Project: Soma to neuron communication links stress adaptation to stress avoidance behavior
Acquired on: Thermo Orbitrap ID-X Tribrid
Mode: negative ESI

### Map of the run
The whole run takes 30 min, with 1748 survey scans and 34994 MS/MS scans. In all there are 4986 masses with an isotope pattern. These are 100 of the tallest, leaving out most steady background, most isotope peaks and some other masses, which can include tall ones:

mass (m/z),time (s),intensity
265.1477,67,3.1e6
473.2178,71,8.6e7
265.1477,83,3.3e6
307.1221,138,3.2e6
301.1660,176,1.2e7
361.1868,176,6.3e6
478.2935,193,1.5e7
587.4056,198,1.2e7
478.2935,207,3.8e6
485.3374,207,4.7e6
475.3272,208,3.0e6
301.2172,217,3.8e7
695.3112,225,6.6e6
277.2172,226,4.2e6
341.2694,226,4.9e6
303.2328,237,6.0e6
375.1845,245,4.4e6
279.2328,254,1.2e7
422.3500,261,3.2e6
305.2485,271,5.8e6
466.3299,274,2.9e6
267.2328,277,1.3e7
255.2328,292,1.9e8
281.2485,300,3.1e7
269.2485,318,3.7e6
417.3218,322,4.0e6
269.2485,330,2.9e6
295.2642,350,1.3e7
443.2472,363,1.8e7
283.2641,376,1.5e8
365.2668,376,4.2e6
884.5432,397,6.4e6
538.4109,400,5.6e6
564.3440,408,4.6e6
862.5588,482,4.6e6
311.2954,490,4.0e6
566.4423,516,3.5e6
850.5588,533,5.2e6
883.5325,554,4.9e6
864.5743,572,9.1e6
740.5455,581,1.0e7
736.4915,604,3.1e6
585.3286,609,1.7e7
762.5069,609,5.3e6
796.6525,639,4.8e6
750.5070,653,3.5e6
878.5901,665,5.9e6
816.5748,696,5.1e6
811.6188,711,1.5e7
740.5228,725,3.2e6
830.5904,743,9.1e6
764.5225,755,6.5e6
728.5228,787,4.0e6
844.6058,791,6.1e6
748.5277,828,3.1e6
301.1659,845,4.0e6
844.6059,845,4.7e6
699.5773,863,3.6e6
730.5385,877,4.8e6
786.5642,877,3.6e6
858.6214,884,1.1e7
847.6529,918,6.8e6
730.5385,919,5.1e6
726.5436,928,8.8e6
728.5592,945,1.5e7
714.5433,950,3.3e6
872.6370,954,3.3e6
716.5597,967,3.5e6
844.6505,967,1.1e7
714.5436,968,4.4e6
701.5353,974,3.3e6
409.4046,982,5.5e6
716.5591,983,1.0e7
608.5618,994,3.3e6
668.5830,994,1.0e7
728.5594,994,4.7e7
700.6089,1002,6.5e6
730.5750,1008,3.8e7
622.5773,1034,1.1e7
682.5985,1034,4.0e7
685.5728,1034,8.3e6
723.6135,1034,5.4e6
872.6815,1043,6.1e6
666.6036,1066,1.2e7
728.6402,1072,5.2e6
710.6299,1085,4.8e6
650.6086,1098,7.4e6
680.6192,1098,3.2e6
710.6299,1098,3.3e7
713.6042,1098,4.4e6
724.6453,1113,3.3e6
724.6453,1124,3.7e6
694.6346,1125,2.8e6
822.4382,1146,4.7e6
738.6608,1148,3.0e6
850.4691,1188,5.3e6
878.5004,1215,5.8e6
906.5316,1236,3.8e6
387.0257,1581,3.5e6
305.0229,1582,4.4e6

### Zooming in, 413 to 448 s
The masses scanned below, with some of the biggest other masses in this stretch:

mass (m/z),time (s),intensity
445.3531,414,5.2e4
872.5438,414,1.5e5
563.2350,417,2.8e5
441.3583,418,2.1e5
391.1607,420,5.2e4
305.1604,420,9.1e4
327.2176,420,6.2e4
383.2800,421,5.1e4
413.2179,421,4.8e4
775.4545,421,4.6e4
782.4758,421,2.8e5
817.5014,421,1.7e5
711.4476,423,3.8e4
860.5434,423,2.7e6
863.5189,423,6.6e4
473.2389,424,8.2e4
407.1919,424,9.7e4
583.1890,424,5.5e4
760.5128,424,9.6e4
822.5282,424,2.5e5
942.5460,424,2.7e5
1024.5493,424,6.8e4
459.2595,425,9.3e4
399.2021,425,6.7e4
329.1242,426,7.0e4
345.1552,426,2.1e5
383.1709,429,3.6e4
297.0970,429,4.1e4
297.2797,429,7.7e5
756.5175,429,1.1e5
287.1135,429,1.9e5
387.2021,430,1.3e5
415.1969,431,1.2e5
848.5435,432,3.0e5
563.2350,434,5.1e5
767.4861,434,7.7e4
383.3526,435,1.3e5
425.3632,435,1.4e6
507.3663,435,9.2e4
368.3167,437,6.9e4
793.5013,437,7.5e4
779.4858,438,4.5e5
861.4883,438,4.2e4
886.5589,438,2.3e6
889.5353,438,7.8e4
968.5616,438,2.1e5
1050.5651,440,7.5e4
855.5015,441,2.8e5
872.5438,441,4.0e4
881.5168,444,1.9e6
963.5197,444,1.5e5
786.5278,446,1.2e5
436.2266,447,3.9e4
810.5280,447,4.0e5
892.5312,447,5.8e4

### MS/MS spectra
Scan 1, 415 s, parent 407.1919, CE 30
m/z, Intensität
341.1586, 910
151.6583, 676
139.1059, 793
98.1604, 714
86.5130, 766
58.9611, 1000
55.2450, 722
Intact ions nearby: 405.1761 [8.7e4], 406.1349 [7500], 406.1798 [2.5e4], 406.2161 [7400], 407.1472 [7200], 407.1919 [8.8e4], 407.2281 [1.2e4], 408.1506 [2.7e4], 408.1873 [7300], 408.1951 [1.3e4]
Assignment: Best ion formula, uncertain: C18H31O10-. A better scan would help confirm this. Some main peaks are unassigned, so the spectrum may be mixed.

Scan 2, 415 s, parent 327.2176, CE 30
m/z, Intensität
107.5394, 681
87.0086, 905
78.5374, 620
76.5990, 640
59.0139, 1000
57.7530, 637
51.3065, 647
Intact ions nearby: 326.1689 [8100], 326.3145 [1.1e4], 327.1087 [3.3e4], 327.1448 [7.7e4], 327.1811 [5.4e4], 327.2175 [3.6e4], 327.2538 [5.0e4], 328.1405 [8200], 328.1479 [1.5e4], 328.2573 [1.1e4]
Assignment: Best ion formula, uncertain: C18H31O5-. The spectrum may be mixed.

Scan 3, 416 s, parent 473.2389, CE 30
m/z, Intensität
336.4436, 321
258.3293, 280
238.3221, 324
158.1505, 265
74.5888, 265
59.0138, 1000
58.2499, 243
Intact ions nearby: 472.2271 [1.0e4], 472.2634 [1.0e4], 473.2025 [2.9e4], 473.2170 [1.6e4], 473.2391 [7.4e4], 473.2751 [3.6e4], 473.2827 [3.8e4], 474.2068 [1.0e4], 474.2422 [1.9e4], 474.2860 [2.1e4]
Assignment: Best ion formula, uncertain: C23H37O10-. This ion alone may not settle the call. The spectrum may be mixed.

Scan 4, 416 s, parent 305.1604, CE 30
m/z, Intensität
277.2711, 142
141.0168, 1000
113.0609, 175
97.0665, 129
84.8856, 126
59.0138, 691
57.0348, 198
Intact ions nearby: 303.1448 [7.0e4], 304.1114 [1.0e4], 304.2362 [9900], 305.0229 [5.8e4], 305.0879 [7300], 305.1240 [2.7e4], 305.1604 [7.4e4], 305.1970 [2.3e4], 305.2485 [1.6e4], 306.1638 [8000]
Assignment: Best ion formula, uncertain: C14H25O7-. A better scan would help confirm this. The spectrum may be mixed.

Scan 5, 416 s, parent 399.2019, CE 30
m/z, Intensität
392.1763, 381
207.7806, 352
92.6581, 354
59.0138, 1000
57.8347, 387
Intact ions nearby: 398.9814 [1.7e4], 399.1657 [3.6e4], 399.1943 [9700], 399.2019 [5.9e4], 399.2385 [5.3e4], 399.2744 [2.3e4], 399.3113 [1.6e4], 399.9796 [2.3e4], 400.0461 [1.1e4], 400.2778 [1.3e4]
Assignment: Best ion formula, uncertain: C20H31O8-. Some main peaks are unassigned, so the spectrum may be mixed. The spectrum may be mixed.

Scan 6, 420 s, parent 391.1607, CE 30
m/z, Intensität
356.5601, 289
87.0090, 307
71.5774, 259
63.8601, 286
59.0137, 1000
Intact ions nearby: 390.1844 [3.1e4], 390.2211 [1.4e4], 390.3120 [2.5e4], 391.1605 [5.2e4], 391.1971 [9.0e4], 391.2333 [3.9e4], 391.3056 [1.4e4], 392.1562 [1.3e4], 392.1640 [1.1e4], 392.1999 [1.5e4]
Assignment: Best ion formula, uncertain: C17H27O10-. Estimated probability 0.75. The spectrum may be mixed.
Peak formulas, by exact mass:
- 87.0090: C3H3O3-
- 59.0137: C2H3O2-

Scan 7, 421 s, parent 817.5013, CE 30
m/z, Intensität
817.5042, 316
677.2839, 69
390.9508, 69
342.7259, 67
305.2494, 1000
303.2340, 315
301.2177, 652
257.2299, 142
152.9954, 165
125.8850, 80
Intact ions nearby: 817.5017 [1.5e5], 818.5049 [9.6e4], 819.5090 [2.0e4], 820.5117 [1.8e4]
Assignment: Level 3: PG 40:8 | C46H75O10P | [M-H]-.
Peak formulas, by exact mass:
- 817.5042: C46H74O10P- precursor
- 305.2494: C20H33O2-
- 301.2177: C20H29O2-
- 152.9954: C3H6O5P-

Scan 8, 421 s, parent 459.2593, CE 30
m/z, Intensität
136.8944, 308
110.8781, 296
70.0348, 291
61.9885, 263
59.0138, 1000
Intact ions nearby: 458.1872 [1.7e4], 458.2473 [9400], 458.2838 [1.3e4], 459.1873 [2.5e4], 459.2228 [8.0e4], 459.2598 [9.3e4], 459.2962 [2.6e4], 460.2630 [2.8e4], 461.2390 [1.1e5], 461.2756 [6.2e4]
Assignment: Best ion formula, uncertain: C23H39O9-. A better scan would help confirm this. Some main peaks are unassigned, so the spectrum may be mixed. The spectrum may be mixed.

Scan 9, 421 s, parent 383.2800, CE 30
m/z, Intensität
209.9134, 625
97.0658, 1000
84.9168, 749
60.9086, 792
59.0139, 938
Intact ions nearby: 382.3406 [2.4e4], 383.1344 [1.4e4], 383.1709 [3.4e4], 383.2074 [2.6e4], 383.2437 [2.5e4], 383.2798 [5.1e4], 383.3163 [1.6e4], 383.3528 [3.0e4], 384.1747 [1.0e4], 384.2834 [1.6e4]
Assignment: Best ion formula, uncertain: C22H39O5-. The spectrum may be mixed.

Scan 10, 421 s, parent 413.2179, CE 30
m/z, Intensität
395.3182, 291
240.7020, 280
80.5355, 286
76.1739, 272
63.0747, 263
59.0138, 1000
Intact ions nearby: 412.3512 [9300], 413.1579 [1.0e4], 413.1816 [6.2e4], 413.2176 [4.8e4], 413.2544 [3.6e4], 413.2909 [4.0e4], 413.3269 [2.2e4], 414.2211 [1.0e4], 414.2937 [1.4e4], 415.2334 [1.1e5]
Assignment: Ion formula C21H33O8-; adduct and structure open. A better scan would help confirm this. Some main peaks are unassigned, so the spectrum may be mixed. The spectrum may be mixed.

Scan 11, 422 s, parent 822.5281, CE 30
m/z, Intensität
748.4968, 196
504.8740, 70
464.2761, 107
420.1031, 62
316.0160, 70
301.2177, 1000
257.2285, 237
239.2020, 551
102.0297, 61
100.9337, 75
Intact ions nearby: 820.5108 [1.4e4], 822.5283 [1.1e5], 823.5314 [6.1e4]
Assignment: Ion formula C45H77NO10P-; adduct and structure open. Estimated probability 0.99. Class: Glycerophospholipids.
Peak formulas, by exact mass:
- 301.2177: C20H29O2-
- 239.2020: C15H27O2-

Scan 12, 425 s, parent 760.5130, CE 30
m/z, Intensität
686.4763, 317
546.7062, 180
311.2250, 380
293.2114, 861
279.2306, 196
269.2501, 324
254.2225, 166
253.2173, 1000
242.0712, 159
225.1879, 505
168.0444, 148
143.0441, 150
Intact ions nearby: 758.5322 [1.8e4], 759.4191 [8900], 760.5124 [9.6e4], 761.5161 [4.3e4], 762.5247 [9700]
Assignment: Best ion formula, uncertain: C40H75NO10P-.
Peak formulas, by exact mass:
- 686.4763: C37H69NO8P- (C3H6O2 lost)
- 311.2250: C21H29NO-•
- 293.2114: C18H29O3-
- 253.2173: C16H29O2-
- 242.0712: C11H15O4P-•

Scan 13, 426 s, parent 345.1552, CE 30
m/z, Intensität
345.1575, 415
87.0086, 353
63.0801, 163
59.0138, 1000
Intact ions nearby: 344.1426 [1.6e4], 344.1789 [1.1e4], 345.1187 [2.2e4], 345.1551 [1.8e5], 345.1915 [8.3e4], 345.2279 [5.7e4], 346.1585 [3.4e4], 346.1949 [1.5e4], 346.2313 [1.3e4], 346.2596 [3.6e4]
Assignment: Best ion formula, uncertain: C16H25O8-. Estimated probability 0.90.
Peak formulas, by exact mass:
- 345.1575: C16H25O8- precursor
- 87.0086: C3H3O3-
- 59.0138: C2H3O2-

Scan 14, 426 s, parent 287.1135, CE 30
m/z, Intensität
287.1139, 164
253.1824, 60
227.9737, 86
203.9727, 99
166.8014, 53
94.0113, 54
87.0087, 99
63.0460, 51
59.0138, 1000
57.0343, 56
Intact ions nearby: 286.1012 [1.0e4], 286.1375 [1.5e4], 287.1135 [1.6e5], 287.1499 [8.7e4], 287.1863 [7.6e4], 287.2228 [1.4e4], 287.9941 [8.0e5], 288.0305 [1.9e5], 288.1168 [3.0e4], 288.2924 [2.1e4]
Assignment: Best ion formula, uncertain: C13H19O7-. Estimated probability 0.56. The spectrum may be mixed.
Peak formulas, by exact mass:
- 287.1139: C13H19O7- precursor
- 87.0087: C3H3O3-
- 63.0460: C2H7O2-
- 59.0138: C2H3O2-
- 57.0343: C3H5O-

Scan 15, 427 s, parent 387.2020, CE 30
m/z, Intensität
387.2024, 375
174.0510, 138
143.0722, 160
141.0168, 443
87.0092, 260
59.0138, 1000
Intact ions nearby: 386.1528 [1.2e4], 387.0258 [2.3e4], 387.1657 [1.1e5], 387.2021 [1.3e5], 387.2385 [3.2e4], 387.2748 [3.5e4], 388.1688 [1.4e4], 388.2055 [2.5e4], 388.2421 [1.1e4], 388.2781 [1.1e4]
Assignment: Best ion formula, uncertain: C19H31O8-. Estimated probability 0.57. The spectrum may be mixed.
Peak formulas, by exact mass:
- 387.2024: C19H31O8- precursor
- 143.0722: C7H11O3-
- 87.0092: C3H3O3-
- 59.0138: C2H3O2-

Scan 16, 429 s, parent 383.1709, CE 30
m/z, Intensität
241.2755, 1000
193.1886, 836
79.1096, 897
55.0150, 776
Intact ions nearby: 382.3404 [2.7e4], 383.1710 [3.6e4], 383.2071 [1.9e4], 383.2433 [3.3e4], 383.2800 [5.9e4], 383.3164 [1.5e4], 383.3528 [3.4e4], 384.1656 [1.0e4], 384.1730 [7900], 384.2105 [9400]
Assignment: Best ion formula, uncertain: C19H27O8-. This ion alone may not settle the call. The spectrum may be mixed.

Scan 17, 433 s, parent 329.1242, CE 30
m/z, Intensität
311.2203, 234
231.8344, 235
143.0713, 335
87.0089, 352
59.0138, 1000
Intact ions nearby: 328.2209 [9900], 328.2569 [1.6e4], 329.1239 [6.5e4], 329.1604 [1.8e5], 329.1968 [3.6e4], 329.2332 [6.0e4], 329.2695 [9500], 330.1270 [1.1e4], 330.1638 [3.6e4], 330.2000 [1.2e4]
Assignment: Ion formula C15H21O8-; adduct and structure open. A better scan would help confirm this. Estimated probability 0.91. The spectrum may be mixed.
Peak formulas, by exact mass:
- 143.0713: C7H11O3- (C8H10O5 lost)
- 87.0089: C3H3O3-
- 59.0138: C2H3O2-

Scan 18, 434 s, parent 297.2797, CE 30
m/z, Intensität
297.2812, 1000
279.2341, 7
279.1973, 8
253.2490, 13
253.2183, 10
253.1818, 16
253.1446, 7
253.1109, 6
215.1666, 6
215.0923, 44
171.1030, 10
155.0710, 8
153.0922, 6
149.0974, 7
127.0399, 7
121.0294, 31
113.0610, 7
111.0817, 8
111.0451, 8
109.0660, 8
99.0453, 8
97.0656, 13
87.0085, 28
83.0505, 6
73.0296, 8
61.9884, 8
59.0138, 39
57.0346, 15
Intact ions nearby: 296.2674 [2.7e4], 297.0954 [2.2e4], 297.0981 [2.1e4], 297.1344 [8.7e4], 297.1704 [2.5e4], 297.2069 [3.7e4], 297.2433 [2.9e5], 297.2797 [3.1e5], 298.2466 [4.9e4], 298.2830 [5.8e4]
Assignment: Ion formula C19H37O2-; adduct and structure open. The spectrum may be mixed.

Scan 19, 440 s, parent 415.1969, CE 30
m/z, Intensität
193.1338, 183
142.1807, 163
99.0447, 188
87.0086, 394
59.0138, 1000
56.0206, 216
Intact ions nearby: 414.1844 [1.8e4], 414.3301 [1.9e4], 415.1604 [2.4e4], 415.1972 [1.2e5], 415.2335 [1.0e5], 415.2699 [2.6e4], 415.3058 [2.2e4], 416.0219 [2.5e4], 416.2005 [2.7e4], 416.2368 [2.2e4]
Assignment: Best ion formula, uncertain: C20H31O9-. Estimated probability 0.65. The spectrum may be mixed.
Peak formulas, by exact mass:
- 99.0447: C5H7O2-
- 87.0086: C3H3O3-
- 59.0138: C2H3O2-

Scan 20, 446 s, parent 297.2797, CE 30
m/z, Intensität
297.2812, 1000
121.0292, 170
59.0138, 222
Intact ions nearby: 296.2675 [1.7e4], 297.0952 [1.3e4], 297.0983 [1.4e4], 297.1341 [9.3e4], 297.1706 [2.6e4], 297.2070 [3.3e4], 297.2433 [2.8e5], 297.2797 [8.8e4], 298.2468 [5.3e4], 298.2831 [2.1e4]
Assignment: Ion formula C19H37O2-; adduct and structure open. Estimated probability 0.91.
Peak formulas, by exact mass:
- 297.2812: C19H37O2- precursor
- 59.0138: C2H3O2-

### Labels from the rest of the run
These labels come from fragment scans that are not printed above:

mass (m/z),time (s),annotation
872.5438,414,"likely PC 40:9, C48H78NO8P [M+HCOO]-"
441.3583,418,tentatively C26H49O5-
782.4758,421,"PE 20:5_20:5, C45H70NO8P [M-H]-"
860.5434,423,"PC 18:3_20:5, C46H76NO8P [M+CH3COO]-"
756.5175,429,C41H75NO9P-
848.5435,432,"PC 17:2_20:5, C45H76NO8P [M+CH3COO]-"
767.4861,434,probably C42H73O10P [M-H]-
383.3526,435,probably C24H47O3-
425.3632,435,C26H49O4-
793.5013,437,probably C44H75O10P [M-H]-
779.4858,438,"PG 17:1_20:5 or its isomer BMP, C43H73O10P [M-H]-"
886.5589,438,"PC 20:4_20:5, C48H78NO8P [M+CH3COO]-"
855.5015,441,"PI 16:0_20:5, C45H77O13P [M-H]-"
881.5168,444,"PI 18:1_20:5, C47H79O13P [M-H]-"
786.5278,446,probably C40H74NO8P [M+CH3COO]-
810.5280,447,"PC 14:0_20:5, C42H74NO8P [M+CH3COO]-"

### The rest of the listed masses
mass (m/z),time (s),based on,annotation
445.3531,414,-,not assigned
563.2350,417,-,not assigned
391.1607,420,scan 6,tentatively C17H27O10- (the spectrum may be mixed)
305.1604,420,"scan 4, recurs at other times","tentatively C14H25O7- (the spectrum may be mixed) (perhaps background, or a peak's tail)"
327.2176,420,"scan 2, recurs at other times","tentatively C18H31O5- (the spectrum may be mixed) (perhaps background, or a peak's tail)"
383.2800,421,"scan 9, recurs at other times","tentatively C22H39O5- (the spectrum may be mixed) (perhaps background, or a peak's tail)"
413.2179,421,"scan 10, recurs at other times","probably C21H33O8- (the spectrum may be mixed) (perhaps background, or a peak's tail)"
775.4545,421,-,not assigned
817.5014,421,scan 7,"PG 40:8 or its isomer BMP, C46H75O10P [M-H]-"
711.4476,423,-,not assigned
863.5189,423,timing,probably [M+NO3]- of the molecule that gives 860.5434 (PC 18:3_20:5)
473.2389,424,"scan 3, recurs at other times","tentatively C23H37O10- (the spectrum may be mixed) (perhaps background, or a peak's tail)"
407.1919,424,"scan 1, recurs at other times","tentatively C18H31O10- (the spectrum may be mixed) (perhaps background, or a peak's tail)"
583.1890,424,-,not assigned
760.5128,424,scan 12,tentatively C40H75NO10P-
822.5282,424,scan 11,C45H77NO10P-
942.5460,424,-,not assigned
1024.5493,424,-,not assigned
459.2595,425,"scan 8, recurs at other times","tentatively C23H39O9- (the spectrum may be mixed) (perhaps background, or a peak's tail)"
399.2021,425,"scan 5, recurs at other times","tentatively C20H31O8- (the spectrum may be mixed) (perhaps background, or a peak's tail)"
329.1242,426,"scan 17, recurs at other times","probably C15H21O8- (the spectrum may be mixed) (perhaps background, or a peak's tail)"
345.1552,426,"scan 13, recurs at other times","tentatively C16H25O8- (perhaps background, or a peak's tail)"
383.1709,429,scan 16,tentatively C19H27O8- (the spectrum may be mixed)
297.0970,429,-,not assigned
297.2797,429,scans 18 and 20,probably C19H37O2- (the spectrum may be mixed)
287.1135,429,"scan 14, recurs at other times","tentatively C13H19O7- (the spectrum may be mixed) (perhaps background, or a peak's tail)"
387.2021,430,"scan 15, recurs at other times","tentatively C19H31O8- (the spectrum may be mixed) (perhaps background, or a peak's tail)"
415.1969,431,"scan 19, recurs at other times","tentatively C20H31O9- (the spectrum may be mixed) (perhaps background, or a peak's tail)"
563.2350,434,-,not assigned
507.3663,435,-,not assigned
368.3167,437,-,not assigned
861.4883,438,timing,probably [M-H+CH3COONa]- of the molecule that gives 779.4858 (PG 17:1_20:5 or its isomer BMP)
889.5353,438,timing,probably [M+NO3]- of the molecule that gives 886.5589 (PC 20:4_20:5)
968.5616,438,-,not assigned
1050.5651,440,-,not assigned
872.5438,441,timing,probably [M+HCOO]- of the molecule that gives 886.5589 (PC 20:4_20:5)
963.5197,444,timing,probably [M-H+CH3COONa]- of the molecule that gives 881.5168 (PI 18:1_20:5)
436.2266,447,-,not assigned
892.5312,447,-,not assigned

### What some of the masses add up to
- At 423 s, 2 masses probably come from one molecule, PC 18:3_20:5 (C46H76NO8P): 860.5434 [M+CH3COO]- and 863.5189 [M+NO3]-.
- At 438 s, 3 masses probably come from one molecule, PC 20:4_20:5 (C48H78NO8P): 886.5589 [M+CH3COO]-, 872.5438 [M+HCOO]- and 889.5353 [M+NO3]-.
- At 438 s, 2 masses probably come from one molecule, PG 17:1_20:5 or its isomer BMP (C43H73O10P): 779.4858 [M-H]- and 861.4883 [M-H+CH3COONa]-.
- At 444 s, 2 masses probably come from one molecule, PI 18:1_20:5 (C47H79O13P): 881.5168 [M-H]- and 963.5197 [M-H+CH3COONa]-.